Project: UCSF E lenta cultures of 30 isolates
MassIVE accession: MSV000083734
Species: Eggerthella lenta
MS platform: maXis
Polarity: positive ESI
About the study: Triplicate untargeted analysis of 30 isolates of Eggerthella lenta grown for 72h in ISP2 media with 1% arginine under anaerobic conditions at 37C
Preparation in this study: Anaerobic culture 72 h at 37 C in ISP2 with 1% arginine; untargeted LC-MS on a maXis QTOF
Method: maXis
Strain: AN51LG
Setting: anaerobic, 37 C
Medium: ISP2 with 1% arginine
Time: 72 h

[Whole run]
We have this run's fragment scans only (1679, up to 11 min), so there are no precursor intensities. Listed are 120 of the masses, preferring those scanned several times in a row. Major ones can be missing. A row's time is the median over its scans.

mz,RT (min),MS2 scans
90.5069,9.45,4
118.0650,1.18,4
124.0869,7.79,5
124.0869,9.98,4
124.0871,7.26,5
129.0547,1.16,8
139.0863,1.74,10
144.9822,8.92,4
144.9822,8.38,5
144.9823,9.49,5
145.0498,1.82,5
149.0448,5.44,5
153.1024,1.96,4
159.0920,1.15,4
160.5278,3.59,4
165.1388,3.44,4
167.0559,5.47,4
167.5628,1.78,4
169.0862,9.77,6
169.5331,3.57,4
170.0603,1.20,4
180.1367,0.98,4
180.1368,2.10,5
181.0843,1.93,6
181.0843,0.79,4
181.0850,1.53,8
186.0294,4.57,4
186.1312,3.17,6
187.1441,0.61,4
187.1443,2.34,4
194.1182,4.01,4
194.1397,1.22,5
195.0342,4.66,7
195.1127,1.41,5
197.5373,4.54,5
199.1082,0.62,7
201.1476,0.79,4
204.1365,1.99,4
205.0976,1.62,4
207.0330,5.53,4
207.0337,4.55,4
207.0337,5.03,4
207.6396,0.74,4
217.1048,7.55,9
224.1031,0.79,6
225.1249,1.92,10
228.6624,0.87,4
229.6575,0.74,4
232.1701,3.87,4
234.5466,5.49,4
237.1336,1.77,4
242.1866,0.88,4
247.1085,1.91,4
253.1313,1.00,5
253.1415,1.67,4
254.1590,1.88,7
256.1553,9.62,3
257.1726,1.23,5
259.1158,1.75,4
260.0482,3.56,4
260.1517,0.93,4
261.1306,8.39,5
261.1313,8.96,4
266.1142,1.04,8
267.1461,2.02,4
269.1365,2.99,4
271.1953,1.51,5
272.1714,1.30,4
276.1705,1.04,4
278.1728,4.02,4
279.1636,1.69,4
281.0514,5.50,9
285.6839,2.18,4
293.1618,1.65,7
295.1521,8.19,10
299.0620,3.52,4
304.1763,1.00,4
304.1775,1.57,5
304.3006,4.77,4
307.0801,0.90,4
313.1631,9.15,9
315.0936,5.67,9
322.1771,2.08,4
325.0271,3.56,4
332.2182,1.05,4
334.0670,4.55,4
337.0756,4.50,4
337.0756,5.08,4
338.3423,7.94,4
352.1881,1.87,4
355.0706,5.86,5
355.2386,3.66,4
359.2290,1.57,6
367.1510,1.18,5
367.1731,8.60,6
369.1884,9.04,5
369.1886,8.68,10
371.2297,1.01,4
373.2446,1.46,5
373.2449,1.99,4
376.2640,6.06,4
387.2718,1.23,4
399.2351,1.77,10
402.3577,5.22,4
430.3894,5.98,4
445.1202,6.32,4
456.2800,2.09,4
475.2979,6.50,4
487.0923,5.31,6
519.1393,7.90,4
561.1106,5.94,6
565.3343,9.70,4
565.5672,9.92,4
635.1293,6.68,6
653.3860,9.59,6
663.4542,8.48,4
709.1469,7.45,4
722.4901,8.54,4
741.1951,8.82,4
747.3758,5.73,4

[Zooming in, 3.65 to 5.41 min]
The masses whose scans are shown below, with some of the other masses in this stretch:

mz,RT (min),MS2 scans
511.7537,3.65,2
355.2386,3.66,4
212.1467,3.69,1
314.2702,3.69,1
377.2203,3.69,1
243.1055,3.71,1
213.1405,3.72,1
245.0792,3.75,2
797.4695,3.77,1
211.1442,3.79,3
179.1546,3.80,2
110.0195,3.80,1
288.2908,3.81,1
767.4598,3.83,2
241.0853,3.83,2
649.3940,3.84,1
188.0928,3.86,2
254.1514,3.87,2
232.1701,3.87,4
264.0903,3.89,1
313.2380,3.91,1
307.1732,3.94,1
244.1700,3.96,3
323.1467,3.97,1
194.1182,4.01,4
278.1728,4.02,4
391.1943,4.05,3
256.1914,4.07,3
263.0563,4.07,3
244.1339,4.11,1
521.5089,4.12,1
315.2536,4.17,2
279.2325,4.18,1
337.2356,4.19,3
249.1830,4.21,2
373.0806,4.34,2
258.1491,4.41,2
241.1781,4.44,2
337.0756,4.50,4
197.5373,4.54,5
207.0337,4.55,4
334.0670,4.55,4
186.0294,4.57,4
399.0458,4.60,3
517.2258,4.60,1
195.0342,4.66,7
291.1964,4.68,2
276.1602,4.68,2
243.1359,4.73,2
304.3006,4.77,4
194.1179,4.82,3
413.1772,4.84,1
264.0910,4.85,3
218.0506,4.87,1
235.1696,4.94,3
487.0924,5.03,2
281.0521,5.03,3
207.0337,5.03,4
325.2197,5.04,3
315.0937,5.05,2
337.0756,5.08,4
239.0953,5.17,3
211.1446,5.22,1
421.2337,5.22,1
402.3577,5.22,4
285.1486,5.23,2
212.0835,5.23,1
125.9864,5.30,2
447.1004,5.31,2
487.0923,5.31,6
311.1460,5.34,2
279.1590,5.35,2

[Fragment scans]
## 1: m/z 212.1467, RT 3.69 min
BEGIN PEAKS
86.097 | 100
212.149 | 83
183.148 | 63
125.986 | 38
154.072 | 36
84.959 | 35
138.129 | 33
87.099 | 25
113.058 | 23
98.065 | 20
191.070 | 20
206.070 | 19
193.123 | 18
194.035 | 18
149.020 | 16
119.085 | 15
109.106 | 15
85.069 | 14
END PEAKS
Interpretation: By mass alone: 138.129 C9H16N+, 86.097 C5H12N+. Often a marker: 86.097 (leucine or isoleucine immonium); isomers are possible.

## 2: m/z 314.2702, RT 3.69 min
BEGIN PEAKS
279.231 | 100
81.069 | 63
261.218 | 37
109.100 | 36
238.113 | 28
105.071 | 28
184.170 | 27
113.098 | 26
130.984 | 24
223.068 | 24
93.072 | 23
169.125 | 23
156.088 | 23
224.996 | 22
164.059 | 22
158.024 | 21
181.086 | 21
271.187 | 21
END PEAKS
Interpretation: Tentative composition C18H36NO3+. Some main peaks are unassigned, so the spectrum may be mixed.

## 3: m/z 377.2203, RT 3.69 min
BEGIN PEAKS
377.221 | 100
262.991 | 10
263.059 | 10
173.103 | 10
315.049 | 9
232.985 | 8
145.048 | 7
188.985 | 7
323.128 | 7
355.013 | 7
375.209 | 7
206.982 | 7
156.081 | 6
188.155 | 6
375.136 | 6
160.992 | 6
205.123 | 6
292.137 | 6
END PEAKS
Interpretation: Tentative composition C22H30N2NaO2+. Another ion of the same compound would help confirm this.

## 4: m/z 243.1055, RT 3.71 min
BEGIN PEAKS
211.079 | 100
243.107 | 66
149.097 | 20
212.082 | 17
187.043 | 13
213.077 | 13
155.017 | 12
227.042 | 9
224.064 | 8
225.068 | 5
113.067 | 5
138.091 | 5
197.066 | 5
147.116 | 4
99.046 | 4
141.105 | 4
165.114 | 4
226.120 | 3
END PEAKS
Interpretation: Losses from the precursor: CH4O to 211.079, C4H8 to 187.043.

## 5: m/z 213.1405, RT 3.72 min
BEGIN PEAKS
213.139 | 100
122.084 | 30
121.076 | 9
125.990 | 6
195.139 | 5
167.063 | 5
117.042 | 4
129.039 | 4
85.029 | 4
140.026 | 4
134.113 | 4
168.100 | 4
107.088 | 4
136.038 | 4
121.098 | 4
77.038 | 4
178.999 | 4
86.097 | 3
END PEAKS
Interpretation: By mass alone: 121.076 C7H9N2+, 86.097 C5H12N+.

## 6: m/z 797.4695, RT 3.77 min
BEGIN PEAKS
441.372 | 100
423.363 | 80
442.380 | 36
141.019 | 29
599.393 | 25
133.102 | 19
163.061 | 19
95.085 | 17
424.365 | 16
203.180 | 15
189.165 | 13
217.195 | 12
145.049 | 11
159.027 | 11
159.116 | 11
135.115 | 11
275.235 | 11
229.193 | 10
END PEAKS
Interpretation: Tentative composition C42H69O14+. A better scan would help confirm this.
Candidates for C42H68O14 [M+H]+, with the chance of each: Soyasaponin III, CC1(C)CC(O)C2(C)CCC3(C)C(=CCC4C5(C)CCC(OC6OC(C(=O)O)C(O)C(O)C6OC6OC(CO)C(O)C(O)C6O)C(C)(CO)C5CCC43C)C2C1 0.15; not listed 0.85
Peaks: 599.393 C36H55O7+; 442.380 C30H50O2+•; 441.372 C30H49O2+; 423.363 C30H47O+; 217.195 C16H25+; 203.180 C15H23+; 189.165 C14H21+; 163.061 C6H11O5+; 159.116 C12H15+; 141.019 C6H5O4+; 133.102 C10H13+; 95.085 C7H11+

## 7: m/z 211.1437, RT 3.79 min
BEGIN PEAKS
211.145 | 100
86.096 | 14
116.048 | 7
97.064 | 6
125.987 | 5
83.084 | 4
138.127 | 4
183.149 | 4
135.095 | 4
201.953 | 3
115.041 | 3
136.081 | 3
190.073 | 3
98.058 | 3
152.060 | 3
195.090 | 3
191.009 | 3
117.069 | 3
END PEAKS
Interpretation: Composition C11H19N2O2+; not identified further. A better scan would help confirm this.

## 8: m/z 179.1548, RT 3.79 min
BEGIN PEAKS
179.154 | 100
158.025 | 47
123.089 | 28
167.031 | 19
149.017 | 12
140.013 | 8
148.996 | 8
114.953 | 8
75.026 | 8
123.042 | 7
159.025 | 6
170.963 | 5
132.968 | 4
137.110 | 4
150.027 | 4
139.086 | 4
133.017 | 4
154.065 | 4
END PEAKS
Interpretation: Composition C11H19N2+; not identified further. A better scan would help confirm this. Some main peaks are unassigned, so the spectrum may be mixed.

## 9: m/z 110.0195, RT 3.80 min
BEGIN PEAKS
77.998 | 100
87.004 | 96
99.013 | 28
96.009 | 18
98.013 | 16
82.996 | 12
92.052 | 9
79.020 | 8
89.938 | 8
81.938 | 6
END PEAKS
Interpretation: Likely inorganic or metal-containing ion.

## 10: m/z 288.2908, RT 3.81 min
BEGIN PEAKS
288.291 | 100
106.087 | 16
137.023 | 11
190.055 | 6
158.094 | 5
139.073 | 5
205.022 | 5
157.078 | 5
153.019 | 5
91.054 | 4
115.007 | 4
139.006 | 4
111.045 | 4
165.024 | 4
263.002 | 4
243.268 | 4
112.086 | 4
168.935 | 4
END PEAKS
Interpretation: Tentative composition C17H38NO2+.

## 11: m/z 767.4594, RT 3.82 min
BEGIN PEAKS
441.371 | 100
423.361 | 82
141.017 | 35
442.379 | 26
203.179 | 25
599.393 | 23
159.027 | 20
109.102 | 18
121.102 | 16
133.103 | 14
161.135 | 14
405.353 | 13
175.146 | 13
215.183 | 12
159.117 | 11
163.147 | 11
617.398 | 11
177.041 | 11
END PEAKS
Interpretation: Composition C41H67O13+; not identified further. A better scan would help confirm this.
Peaks: 599.393 C36H55O7+; 442.379 C30H50O2+•; 441.371 C30H49O2+; 423.361 C30H47O+; 405.353 C30H45+; 203.179 C15H23+; 177.041 C6H9O6+; 159.117 C12H15+; 121.102 C9H13+; 109.102 C8H13+

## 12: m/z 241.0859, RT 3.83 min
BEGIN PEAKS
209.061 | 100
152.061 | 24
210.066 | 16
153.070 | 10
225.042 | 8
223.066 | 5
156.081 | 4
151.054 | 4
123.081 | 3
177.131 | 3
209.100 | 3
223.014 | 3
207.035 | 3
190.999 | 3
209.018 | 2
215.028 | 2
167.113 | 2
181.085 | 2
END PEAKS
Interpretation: Ion C15H13O3+, likely [M+H]+ of C15H12O3; structure open. A better scan would help confirm this.
Candidates for C15H12O3 [M+H]+, with the chance of each: Methyl 2-benzoylbenzoate, COC(=O)c1ccccc1C(=O)c1ccccc1 0.28; not listed 0.72
Peaks: 209.061 C14H9O2+ loss of CH4O; 153.070 C12H9+ loss of C3H4O3

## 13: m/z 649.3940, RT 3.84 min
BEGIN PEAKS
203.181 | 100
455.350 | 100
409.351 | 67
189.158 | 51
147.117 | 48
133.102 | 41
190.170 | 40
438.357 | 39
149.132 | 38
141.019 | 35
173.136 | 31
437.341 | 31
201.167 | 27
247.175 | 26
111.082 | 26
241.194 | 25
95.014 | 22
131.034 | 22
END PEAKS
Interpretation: Ion C36H57O10+, likely [M+H]+ of C36H56O10; structure open.

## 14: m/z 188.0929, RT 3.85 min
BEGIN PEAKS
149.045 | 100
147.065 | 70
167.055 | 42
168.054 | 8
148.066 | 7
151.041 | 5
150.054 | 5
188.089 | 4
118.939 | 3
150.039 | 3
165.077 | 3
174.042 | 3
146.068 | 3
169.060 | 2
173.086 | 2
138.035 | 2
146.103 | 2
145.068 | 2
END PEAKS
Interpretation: Likely siloxane background ion.

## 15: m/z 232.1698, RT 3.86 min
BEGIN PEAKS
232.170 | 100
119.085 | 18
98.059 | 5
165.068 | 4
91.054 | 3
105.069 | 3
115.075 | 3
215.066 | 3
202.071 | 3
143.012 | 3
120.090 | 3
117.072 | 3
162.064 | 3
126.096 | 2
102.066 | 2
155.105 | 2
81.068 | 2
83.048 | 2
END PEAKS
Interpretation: Tentative composition C15H22NO+.

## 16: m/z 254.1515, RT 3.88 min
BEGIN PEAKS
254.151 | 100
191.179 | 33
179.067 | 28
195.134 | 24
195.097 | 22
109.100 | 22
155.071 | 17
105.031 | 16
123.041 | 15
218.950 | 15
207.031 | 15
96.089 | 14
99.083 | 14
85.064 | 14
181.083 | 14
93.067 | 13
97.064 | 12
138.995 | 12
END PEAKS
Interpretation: Composition C15H21NNaO+; not identified further. Another ion of the same compound would help confirm this.

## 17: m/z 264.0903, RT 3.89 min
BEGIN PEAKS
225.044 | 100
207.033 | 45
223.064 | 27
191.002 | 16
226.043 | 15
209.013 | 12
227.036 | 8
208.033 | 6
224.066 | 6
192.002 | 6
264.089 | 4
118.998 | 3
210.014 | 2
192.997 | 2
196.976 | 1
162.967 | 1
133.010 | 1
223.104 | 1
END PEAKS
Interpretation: Likely siloxane background ion.

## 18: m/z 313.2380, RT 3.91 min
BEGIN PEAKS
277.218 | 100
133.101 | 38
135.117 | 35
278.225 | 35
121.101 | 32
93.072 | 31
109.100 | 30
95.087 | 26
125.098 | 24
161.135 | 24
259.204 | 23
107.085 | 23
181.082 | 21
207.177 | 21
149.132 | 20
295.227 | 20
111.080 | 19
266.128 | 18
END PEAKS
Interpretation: Ion C18H33O4+, likely [M+H]+ of C18H32O4; structure open.

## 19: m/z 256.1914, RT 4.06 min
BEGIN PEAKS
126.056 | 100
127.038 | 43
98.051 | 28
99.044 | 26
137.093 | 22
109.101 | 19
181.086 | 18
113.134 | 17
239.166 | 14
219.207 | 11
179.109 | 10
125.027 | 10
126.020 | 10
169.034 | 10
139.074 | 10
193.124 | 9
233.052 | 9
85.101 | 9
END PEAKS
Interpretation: Composition C14H26NO3+; not identified further.
Peaks: 127.038 C6H7O3+; 126.056 C6H8NO2+; 109.101 C8H13+; 99.044 C5H7O2+; 85.101 C6H13+

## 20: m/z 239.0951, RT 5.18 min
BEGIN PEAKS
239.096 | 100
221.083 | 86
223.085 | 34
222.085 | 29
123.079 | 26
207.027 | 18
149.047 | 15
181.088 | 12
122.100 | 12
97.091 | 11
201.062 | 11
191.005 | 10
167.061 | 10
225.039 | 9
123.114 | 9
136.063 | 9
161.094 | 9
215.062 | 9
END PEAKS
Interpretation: Likely siloxane background ion. A better scan would help confirm this.

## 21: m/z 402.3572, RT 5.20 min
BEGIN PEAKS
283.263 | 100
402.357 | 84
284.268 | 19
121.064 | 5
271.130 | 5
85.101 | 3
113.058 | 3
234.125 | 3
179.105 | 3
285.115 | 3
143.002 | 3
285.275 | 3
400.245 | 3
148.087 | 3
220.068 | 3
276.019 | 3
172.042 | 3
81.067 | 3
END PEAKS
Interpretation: Tentative composition C23H48NO4+. A better scan would help confirm this.
Peaks: 402.357 C23H48NO4+ precursor; 283.263 C18H35O2+; 121.064 C8H9O+

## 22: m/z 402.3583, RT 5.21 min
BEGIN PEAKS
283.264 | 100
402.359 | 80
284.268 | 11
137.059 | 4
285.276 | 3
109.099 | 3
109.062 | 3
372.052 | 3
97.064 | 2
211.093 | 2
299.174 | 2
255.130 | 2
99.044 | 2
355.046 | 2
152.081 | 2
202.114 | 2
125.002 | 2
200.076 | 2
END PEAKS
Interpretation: Tentatively 2-hexadecanoyloxyethyl-bis(2-hydroxyethyl)-methylazanium, CCCCCCCCCCCCCCCC(=O)OCC[N+](C)(CCO)CCO or a related isomer (C23H48NO4, [M]+). A better scan would help confirm this.
Peaks: 402.359 C23H48NO4+ precursor; 283.264 C18H35O2+

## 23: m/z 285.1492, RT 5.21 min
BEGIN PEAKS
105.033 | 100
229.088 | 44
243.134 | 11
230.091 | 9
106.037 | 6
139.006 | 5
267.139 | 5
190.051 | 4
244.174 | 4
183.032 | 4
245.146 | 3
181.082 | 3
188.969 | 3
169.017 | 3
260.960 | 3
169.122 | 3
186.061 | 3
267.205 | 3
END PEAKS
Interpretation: Composition C18H21O3+; not identified further. A better scan would help confirm this.
Peaks: 267.139 C18H19O2+ loss of H2O; 105.033 C7H5O+

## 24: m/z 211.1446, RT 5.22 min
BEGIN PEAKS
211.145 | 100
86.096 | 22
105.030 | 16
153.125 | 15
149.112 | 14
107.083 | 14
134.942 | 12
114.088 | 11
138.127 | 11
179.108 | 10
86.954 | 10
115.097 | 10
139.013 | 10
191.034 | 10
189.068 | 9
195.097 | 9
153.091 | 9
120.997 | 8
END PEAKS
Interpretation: Ion C11H19N2O2+, likely [M+H]+ of C11H18N2O2; structure open.

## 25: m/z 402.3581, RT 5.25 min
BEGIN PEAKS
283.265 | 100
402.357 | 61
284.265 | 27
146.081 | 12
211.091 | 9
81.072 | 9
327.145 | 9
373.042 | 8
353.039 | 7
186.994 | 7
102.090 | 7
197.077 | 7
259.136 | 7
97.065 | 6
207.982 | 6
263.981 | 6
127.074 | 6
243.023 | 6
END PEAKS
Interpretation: Tentative composition C23H48NO4+.
Candidates for C23H48NO4 [M]+, with the chance of each: 2-hexadecanoyloxyethyl-bis(2-hydroxyethyl)-methylazanium, CCCCCCCCCCCCCCCC(=O)OCC[N+](C)(CCO)CCO 0.18; not listed 0.82
Peaks: 402.357 C23H48NO4+ precursor; 283.265 C18H35O2+; 146.081 C6H12NO3+; 97.065 C6H9O+

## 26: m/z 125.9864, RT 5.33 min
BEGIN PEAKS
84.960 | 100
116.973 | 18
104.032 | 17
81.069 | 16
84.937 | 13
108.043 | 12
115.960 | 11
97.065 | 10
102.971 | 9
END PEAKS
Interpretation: Likely inorganic or metal-containing ion.

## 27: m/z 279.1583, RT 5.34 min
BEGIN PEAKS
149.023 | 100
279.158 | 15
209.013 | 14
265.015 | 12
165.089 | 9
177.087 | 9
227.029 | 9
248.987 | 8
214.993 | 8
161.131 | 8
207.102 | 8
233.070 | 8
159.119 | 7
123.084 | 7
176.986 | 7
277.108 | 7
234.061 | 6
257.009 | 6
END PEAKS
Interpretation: Ion C16H23O4+, likely [M+H]+ of C16H22O4; structure open. Likely class: Benzene and substituted derivatives. A better scan would help confirm this.
Candidates for C16H22O4 [M+H]+, with the chance of each: Dibutyl phthalate, CCCCOC(=O)c1ccccc1C(=O)OCCCC 0.23; Butyl isobutyl phthalate, CCCCOC(=O)c1ccccc1C(=O)OCC(C)C 0.10; Diisobutyl phthalate, CC(C)COC(=O)c1ccccc1C(=O)OCC(C)C 0.04; not listed 0.63
Peaks: 279.158 C16H23O4+ precursor; 207.102 C12H15O3+ loss of C4H8O; 149.023 C8H5O3+

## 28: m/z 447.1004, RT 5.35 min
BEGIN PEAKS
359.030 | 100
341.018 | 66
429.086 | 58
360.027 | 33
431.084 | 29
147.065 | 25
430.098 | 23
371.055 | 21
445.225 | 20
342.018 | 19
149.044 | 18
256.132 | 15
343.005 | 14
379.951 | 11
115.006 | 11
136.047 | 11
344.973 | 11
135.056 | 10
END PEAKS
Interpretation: Likely siloxane background ion. A better scan would help confirm this.

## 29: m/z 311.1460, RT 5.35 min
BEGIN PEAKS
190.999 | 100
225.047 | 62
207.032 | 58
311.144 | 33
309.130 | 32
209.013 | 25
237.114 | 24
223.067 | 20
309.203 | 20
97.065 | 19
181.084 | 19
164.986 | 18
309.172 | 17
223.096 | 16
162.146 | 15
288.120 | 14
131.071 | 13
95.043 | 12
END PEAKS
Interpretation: Tentative composition C14H24NaO6+. The call may need more than this one scan. Some main peaks are unassigned, so the spectrum may be mixed.

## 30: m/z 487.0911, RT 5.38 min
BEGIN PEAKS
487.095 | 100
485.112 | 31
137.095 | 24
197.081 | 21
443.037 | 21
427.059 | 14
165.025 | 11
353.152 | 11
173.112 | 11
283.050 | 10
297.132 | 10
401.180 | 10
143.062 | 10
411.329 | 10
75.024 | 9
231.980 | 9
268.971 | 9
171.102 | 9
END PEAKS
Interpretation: Unassigned.

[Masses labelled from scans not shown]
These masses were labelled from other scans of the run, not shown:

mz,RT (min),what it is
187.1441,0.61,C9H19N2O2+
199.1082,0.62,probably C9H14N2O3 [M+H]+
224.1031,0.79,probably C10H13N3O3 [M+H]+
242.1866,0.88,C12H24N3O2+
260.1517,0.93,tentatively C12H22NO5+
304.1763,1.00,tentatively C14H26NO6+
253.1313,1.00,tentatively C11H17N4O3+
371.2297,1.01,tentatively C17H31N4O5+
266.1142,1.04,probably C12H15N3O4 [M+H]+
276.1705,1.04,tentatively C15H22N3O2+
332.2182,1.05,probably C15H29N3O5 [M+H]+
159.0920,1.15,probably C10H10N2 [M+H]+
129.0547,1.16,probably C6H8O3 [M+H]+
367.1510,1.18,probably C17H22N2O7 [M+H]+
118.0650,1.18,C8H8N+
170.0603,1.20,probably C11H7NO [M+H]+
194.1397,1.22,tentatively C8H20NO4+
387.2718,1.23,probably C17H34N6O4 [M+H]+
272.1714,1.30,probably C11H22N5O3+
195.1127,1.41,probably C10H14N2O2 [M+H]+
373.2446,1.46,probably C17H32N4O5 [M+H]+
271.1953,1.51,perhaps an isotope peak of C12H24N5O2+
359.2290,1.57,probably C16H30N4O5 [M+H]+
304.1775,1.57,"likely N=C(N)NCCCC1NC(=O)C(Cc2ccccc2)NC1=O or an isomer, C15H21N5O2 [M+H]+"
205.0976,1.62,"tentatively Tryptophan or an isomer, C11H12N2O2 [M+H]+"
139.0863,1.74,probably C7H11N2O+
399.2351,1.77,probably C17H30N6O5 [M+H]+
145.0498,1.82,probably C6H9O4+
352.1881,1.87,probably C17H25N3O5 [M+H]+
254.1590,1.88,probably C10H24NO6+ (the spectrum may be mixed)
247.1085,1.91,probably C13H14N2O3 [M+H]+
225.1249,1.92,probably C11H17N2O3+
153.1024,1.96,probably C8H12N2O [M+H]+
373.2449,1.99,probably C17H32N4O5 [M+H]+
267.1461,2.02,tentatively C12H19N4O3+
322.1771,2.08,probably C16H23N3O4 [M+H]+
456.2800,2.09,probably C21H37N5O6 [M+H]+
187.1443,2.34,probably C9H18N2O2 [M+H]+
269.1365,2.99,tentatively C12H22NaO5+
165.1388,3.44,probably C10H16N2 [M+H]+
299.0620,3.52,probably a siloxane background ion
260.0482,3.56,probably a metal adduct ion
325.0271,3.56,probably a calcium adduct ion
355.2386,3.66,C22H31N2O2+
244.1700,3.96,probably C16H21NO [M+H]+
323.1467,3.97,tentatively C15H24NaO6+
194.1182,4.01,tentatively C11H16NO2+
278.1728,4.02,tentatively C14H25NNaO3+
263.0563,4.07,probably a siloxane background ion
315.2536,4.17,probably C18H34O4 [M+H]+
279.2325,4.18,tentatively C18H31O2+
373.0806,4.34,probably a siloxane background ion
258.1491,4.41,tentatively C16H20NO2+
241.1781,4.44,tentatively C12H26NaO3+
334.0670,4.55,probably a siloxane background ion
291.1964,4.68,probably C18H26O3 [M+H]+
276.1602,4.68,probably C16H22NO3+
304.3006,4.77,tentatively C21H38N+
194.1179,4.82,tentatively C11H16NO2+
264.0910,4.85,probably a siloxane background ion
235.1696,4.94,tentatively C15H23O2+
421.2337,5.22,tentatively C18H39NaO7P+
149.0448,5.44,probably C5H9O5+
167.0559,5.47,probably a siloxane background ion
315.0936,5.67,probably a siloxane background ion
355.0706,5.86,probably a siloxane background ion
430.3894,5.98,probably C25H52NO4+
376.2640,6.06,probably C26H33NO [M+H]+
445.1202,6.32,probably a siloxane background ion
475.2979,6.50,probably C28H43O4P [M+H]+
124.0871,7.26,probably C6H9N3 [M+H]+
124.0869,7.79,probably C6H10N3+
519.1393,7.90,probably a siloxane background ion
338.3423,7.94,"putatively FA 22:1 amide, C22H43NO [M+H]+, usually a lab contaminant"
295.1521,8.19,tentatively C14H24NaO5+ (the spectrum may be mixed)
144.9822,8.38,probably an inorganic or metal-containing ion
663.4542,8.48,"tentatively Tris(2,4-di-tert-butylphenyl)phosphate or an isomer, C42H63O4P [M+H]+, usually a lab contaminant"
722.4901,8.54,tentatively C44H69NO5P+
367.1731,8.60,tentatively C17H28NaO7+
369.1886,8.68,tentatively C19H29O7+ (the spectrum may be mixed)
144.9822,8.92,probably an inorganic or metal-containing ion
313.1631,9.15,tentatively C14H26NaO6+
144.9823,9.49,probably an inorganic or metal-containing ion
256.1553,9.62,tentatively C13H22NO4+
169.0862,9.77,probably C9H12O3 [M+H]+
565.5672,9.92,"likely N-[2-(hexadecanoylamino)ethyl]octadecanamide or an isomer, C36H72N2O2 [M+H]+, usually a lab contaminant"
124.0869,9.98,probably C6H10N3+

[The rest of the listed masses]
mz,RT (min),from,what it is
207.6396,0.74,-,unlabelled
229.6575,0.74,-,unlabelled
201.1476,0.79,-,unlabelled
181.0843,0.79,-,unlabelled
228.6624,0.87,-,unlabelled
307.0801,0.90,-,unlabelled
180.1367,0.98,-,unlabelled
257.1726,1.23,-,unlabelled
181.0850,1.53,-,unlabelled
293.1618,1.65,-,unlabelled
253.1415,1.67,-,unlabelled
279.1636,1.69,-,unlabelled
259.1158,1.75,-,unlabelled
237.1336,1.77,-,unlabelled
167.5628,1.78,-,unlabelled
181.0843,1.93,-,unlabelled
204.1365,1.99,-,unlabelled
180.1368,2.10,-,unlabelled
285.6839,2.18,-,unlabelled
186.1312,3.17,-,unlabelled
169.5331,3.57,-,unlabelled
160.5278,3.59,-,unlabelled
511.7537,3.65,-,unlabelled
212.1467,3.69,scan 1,unlabelled
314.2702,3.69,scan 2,tentatively C18H36NO3+ (the spectrum may be mixed)
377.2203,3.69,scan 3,tentatively C22H30N2NaO2+
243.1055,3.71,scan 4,unlabelled
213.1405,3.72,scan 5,unlabelled
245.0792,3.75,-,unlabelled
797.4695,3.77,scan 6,tentatively C42H69O14+
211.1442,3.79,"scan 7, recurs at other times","probably C11H19N2O2+ (perhaps background, or a peak's tail)"
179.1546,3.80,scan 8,probably C11H19N2+ (the spectrum may be mixed)
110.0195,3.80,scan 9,probably an inorganic or metal-containing ion
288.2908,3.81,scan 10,tentatively C17H38NO2+
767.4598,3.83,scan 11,probably C41H67O13+
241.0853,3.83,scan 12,probably C15H12O3 [M+H]+
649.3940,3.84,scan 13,probably C36H56O10 [M+H]+
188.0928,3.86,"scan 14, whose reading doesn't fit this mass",unlabelled
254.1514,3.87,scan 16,probably C15H21NNaO+
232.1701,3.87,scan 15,tentatively C15H22NO+
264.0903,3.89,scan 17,probably a siloxane background ion
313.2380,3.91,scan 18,probably C18H32O4 [M+H]+
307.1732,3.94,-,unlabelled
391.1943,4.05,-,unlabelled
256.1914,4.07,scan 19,C14H26NO3+
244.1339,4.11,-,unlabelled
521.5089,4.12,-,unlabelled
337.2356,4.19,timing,probably [M+Na]+ of the molecule that gives 315.2536 (C18H34O4)
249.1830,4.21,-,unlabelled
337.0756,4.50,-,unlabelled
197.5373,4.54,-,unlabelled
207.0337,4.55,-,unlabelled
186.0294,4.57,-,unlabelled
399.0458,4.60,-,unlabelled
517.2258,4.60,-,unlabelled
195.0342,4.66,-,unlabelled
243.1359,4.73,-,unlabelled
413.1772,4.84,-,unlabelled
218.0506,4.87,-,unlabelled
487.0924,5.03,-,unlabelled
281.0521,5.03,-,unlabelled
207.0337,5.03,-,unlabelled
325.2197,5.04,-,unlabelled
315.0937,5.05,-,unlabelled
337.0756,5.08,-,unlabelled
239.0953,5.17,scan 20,probably a siloxane background ion
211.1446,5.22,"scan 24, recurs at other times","probably C11H18N2O2 [M+H]+ (perhaps background, or a peak's tail)"
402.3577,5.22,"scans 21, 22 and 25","tentatively 2-hexadecanoyloxyethyl-bis(2-hydroxyethyl)-methylazanium or an isomer, C23H48NO4 [M]+, usually a lab contaminant"
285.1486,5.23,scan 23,probably C18H21O3+
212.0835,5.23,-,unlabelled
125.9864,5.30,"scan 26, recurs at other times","probably an inorganic or metal-containing ion (perhaps background, or a peak's tail)"
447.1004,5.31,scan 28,probably a siloxane background ion
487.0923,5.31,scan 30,unlabelled
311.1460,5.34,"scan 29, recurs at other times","tentatively C14H24NaO6+ (the spectrum may be mixed) (perhaps background, or a peak's tail)"
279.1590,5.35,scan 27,probably C16H22O4 [M+H]+
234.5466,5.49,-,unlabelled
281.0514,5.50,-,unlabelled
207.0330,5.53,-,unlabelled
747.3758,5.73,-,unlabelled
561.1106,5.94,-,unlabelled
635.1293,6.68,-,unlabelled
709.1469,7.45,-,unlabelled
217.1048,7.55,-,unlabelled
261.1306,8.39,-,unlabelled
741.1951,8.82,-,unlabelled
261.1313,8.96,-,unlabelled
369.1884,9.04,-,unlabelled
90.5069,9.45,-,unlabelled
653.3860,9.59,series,"likely a PEG-type polymer or detergent, one of a series 44.026 Da apart in neutral mass"
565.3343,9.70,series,"likely a PEG-type polymer or detergent, one of a series 44.026 Da apart in neutral mass"

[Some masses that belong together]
- At 4.17 min, 2 masses probably come from one molecule, C18H34O4: 315.2536 [M+H]+ and 337.2356 [M+Na]+.